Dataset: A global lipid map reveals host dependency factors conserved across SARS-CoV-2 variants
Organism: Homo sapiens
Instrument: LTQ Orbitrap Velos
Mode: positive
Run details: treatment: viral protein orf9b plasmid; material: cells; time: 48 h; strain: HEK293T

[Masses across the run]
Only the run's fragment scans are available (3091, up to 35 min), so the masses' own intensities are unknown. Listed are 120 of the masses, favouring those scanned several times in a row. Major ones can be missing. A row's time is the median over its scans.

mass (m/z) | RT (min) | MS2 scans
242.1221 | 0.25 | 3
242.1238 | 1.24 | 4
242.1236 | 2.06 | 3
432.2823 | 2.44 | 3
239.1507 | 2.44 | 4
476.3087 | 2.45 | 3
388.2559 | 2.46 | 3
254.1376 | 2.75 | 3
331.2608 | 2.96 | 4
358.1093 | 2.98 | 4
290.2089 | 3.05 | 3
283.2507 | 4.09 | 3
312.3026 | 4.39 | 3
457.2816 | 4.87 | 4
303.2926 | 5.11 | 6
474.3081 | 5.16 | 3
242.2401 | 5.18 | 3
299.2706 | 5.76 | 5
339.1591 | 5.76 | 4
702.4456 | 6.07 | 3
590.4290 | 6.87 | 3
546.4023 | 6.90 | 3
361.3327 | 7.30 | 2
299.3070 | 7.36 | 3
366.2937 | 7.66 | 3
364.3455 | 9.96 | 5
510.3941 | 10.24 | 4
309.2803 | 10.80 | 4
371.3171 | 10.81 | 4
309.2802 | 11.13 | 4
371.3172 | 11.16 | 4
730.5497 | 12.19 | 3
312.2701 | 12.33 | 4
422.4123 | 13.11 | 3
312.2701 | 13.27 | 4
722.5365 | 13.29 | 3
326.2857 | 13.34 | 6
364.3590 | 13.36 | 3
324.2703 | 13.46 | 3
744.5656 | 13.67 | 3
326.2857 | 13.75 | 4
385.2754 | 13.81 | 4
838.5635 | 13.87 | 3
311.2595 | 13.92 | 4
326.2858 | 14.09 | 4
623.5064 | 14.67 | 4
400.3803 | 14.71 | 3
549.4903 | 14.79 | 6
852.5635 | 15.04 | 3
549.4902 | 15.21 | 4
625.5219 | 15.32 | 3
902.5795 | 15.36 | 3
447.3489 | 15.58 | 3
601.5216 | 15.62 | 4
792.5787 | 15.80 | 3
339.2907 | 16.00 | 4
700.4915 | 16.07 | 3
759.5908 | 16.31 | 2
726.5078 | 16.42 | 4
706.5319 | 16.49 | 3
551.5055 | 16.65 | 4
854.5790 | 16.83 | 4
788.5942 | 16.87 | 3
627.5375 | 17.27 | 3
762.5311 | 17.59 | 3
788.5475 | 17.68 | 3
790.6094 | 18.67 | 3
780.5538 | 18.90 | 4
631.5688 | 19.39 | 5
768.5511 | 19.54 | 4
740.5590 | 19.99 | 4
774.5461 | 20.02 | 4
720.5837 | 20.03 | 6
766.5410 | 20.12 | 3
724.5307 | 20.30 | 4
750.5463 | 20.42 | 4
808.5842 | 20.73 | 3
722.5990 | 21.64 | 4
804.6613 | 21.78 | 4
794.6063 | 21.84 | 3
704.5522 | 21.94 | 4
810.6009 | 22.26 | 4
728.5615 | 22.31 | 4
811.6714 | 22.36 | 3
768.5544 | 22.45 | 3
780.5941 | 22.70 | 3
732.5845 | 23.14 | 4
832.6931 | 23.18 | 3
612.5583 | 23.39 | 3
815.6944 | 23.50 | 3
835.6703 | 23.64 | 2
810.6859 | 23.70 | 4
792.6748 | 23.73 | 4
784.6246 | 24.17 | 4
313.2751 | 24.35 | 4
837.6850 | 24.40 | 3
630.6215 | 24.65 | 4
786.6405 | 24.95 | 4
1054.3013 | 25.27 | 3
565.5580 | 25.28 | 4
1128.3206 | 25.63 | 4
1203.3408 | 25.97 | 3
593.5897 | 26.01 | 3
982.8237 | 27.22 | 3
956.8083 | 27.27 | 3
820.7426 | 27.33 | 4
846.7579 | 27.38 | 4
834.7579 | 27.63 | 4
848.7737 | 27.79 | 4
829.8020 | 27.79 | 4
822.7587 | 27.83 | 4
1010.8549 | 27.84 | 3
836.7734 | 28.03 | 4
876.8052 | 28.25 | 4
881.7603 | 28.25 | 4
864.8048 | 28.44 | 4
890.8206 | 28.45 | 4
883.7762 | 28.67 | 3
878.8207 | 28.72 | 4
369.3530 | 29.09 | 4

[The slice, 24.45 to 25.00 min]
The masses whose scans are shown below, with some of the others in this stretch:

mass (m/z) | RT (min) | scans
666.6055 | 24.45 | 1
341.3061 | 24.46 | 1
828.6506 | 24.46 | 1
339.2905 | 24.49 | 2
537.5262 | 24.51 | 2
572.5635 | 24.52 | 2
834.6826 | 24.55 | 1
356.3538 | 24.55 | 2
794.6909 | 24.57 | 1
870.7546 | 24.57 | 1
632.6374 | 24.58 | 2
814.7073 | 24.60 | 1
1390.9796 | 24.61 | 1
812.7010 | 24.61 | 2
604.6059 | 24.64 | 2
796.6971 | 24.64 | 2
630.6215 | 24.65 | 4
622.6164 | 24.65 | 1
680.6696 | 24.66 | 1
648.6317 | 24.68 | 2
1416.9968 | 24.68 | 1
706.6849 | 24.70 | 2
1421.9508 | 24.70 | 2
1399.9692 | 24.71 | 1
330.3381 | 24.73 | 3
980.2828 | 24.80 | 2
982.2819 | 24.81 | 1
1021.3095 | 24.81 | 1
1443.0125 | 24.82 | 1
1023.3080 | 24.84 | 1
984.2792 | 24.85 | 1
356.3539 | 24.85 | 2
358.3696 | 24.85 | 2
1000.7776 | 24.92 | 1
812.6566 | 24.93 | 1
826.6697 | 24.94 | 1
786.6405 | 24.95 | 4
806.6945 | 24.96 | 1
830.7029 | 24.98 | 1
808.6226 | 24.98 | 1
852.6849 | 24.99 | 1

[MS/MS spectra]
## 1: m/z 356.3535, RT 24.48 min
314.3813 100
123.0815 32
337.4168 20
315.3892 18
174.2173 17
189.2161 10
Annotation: Tentative composition C22H46NO2+. Some main peaks are unassigned, so the spectrum may be mixed.

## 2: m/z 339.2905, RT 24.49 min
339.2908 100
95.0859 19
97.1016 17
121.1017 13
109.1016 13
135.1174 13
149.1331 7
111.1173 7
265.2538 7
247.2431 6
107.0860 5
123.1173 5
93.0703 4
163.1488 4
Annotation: Ion C21H39O3+, likely [M+H-H2O]+ of C21H40O4; structure open. Confidence 0.84.
Annotated peaks: 93.0703 = C7H9+ | 95.0859 = C7H11+ | 97.1016 = C7H13+ | 107.0860 = C8H11+ | 109.1016 = C8H13+ | 111.1173 = C8H15+ | 121.1017 = C9H13+ | 123.1173 = C9H15+ | 135.1174 = C10H15+ | 149.1331 = C11H17+ | 163.1488 = C12H19+ | 247.2431 = C18H31+ loss of C3H8O3 | 265.2538 = C18H33O+ loss of C3H6O2 | 339.2908 = precursor

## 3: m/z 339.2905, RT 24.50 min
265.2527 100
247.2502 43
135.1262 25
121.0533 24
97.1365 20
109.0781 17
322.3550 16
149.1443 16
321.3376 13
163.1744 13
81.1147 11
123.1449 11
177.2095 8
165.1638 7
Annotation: Ion C21H39O3+, likely [M+H]+ of C21H38O3; structure open. Some main peaks are unassigned, so the spectrum may be mixed.

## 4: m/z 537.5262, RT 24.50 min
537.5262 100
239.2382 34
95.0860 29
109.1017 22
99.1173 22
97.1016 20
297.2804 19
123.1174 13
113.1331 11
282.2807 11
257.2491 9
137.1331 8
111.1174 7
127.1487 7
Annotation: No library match. Tentative formulas, best first: C35H69O3+ 0.83. The first would be C35H68O3 as [M+H]+. Under C35H69O3+: assigned product ions: 297.2804 C19H37O2+, 257.2491 C16H33O2+, 239.2382 C16H31O+, 137.1331 C10H17+, 127.1487 C9H19+, 123.1174 C9H15+, 113.1331 C8H17+, 111.1174 C8H15+, 109.1017 C8H13+, 99.1173 C7H15+, 97.1016 C7H13+, 95.0860 C7H11+.

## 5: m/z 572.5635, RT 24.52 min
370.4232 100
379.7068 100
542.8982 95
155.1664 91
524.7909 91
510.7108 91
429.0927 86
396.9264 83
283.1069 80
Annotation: Tentative composition C35H74NO4+. A better scan would help confirm this.

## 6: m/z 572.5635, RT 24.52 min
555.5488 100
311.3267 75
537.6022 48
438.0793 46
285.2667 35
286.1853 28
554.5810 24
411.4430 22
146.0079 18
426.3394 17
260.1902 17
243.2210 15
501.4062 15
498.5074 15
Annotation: Tentative composition C35H74NO4+. A better scan would help confirm this.

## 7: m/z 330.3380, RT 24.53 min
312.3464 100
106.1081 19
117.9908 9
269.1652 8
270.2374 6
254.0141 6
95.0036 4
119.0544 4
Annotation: Tentative composition C20H44NO2+. Some main peaks are unassigned, so the spectrum may be mixed.

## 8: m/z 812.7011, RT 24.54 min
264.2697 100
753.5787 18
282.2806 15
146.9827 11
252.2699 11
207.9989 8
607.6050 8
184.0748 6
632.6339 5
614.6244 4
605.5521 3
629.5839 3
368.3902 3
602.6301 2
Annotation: Lipid: HexCer 18:1;O2/24:0 (C48H93NO8, [M+H]+).
Annotated peaks: 252.2699 = C17H34N+ | 264.2697 = C18H34N+ | 282.2806 = C18H36NO+ | 607.6050 = C40H79O3+ | 614.6244 = C42H80NO+

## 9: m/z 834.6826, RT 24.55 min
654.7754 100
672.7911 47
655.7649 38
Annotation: Elutes with scan 8, and the two masses fit one molecule, C48H93NO8, as [M+H]+ there and [M+Na]+ here. So this ion is probably C48H93NNaO8+.

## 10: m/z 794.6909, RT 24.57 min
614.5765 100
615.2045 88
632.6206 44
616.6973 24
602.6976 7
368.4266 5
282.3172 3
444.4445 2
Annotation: Tentative composition C48H92NO7+. A better scan would help confirm this.

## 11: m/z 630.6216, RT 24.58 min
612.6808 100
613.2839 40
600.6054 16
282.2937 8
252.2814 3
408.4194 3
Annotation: Likely inorganic or metal-containing ion. Confidence 0.80.

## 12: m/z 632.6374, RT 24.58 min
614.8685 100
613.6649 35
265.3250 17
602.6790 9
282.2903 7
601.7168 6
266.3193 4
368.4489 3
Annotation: The ion is C42H82NO2+. A better scan would help confirm this. Some main peaks are unassigned, so the spectrum may be mixed.

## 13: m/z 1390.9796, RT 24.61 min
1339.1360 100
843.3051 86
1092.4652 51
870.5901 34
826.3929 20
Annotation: Tentative composition C75H142NO17P2+. A better scan would help confirm this.

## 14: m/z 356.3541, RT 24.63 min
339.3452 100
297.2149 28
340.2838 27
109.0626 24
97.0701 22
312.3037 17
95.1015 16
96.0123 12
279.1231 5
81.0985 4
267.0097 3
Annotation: Tentative composition C22H46NO2+. Some main peaks are unassigned, so the spectrum may be mixed.

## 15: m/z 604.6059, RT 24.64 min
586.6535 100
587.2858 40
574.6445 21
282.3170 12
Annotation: Tentative composition C40H78NO2+. Another ion of the same compound would help confirm this. Some main peaks are unassigned, so the spectrum may be mixed.

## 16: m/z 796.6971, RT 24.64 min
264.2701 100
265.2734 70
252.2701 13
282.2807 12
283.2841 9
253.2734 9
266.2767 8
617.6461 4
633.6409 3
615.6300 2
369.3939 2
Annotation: Tentatively the lipid HexCer 42:1;O2 (C48H93NO8, [M+H-H2O]+). What was isolated is the M+2 isotope of that ion. Confidence 0.57.

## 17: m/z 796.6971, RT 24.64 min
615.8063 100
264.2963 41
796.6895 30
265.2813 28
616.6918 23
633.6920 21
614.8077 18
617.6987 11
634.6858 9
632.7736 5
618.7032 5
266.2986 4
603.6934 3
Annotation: Tentative composition C48H92NO7+. What was isolated is the M+2 isotope of that ion.

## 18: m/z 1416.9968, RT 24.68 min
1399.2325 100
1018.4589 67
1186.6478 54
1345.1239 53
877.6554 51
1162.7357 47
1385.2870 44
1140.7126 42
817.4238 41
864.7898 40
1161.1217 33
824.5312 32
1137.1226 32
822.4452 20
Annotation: Tentative composition C77H144NO17P2+. A better scan would help confirm this. Some main peaks are unassigned, so the spectrum may be mixed.

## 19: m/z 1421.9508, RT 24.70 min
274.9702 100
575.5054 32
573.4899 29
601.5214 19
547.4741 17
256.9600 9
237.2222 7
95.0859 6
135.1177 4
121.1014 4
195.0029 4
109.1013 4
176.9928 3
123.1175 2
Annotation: Tentatively the lipid CL 68:5 (C77H140O17P2, [M+Na]+). Another ion of the same compound would help confirm this. Confidence 0.59.
Annotated peaks: 95.0859 = C7H11+ | 135.1177 = C10H15+ | 237.2222 = C16H29O+ | 256.9600 = C3H8NaO8P2+ | 274.9702 = C3H10NaO9P2+

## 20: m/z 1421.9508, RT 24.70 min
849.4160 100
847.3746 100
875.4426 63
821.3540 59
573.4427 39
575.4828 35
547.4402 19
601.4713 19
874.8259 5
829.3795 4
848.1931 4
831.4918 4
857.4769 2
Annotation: Tentative composition C77H140NaO17P2+. Another ion of the same compound would help confirm this. Some main peaks are unassigned, so the spectrum may be mixed.

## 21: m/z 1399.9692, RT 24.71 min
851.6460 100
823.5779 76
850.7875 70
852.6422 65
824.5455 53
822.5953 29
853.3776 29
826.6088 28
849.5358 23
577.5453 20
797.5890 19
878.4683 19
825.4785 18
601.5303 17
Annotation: Appears at about the same time as scan 19, and the two masses fit one molecule, C77H140O17P2, as [M+Na]+ there and [M+H]+ here. So this ion is probably C77H141O17P2+.

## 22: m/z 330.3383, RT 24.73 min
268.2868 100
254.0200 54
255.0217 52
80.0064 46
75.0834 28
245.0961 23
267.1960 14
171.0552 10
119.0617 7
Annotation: Tentative composition C20H44NO2+. Some main peaks are unassigned, so the spectrum may be mixed.

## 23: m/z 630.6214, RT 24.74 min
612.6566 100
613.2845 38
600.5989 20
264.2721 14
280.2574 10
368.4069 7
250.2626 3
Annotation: The ion is C42H80NO2+. A better scan would help confirm this. Some main peaks are unassigned, so the spectrum may be mixed.

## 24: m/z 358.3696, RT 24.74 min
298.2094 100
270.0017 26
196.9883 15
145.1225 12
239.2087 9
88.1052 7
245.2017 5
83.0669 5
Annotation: The ion is C22H48NO2+.

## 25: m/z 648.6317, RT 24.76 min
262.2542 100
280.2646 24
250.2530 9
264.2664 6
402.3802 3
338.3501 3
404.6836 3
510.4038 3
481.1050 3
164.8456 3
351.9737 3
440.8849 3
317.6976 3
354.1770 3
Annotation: Ion C42H82NO3+, likely [M+H]+ of C42H81NO3; structure open. A better scan would help confirm this. Confidence 0.93.
Annotated peaks: 262.2542 = C18H32N+ | 280.2646 = C18H34NO+

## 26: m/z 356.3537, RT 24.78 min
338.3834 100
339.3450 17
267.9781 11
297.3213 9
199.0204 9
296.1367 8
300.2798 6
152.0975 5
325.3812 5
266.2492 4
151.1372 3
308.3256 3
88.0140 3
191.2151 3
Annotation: The ion is C22H46NO2+. Some main peaks are unassigned, so the spectrum may be mixed.

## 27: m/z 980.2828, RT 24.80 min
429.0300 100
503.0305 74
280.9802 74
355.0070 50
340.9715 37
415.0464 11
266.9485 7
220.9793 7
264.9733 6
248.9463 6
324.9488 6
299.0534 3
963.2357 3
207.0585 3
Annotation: Likely siloxane background ion. A better scan would help confirm this. Confidence 0.93.

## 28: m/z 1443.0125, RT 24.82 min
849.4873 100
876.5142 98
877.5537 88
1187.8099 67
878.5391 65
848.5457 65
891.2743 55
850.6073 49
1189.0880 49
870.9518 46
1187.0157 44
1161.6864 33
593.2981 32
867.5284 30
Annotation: Tentative composition C79H146NO17P2+. Some main peaks are unassigned, so the spectrum may be mixed.

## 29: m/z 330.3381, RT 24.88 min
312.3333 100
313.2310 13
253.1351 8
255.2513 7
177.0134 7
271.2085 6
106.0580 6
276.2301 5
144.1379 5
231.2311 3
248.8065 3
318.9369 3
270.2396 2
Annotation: Tentative composition C20H44NO2+. Some main peaks are unassigned, so the spectrum may be mixed.

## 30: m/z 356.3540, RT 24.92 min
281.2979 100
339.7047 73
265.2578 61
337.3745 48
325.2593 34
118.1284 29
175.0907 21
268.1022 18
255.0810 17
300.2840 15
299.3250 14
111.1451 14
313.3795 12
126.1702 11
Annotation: Tentative composition C22H46NO2+. Some main peaks are unassigned, so the spectrum may be mixed.

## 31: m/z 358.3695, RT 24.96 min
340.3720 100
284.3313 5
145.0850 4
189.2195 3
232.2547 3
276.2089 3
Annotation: Tentative composition C22H48NO2+. Some main peaks are unassigned, so the spectrum may be mixed.

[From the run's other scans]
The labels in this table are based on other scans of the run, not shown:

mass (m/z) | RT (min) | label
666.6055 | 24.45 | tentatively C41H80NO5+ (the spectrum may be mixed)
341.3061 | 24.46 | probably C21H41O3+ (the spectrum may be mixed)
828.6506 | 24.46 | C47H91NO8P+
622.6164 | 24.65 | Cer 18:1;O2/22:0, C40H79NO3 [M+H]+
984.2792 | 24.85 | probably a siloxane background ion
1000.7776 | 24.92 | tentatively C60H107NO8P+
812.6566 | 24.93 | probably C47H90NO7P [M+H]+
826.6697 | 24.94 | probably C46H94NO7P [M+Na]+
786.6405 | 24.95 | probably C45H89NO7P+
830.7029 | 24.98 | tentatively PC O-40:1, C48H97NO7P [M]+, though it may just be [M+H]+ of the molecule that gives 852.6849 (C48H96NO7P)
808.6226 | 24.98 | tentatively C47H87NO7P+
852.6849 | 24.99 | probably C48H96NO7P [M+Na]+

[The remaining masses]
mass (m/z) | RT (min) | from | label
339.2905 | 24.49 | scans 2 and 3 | probably C21H40O4 [M+H-H2O]+
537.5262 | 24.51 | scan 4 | unlabelled
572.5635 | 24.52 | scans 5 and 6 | tentatively C35H74NO4+
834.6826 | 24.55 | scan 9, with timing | probably [M+Na]+ of the molecule that gives 812.7010 (HexCer 18:1;O2/24:0)
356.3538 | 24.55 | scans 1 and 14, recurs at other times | tentatively C22H46NO2+ (the spectrum may be mixed) (perhaps background, or a peak's tail)
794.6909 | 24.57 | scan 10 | tentatively C48H92NO7+
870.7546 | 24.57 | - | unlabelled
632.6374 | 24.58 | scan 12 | probably C42H82NO2+ (the spectrum may be mixed)
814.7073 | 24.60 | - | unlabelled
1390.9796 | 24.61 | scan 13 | tentatively C75H142NO17P2+
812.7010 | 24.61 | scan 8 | HexCer 18:1;O2/24:0, C48H93NO8 [M+H]+
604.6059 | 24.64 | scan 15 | tentatively C40H78NO2+ (the spectrum may be mixed)
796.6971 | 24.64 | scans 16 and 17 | perhaps an isotope peak of C48H92NO7+
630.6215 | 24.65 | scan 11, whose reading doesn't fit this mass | unlabelled
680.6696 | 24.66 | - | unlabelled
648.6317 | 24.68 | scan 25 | probably C42H81NO3 [M+H]+
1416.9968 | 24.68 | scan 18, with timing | probably [M+NH4]+ of the molecule that gives 1421.9508 (tentatively CL 68:5)
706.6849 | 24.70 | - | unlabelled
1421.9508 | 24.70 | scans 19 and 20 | tentatively CL 68:5, C77H140O17P2 [M+Na]+
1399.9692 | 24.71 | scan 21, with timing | probably [M+H]+ of the molecule that gives 1421.9508 (tentatively CL 68:5)
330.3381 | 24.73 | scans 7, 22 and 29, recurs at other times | tentatively C20H44NO2+ (the spectrum may be mixed) (perhaps background, or a peak's tail)
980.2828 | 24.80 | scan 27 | probably a siloxane background ion
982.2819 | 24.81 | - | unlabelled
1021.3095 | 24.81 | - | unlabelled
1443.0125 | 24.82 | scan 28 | tentatively C79H146NO17P2+ (the spectrum may be mixed)
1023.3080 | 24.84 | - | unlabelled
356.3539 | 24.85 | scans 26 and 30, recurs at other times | probably C22H46NO2+ (the spectrum may be mixed) (perhaps background, or a peak's tail)
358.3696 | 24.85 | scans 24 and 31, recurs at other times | probably C22H48NO2+ (perhaps background, or a peak's tail)
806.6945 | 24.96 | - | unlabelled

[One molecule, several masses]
- At 24.61 min, 2 masses probably come from one molecule, HexCer 18:1;O2/24:0 (C48H93NO8): 812.7010 [M+H]+ and 834.6826 [M+Na]+.
- At 24.70 min, 3 masses probably come from one molecule, tentatively CL 68:5 (C77H140O17P2): 1421.9508 [M+Na]+, 1399.9692 [M+H]+ and 1416.9968 [M+NH4]+.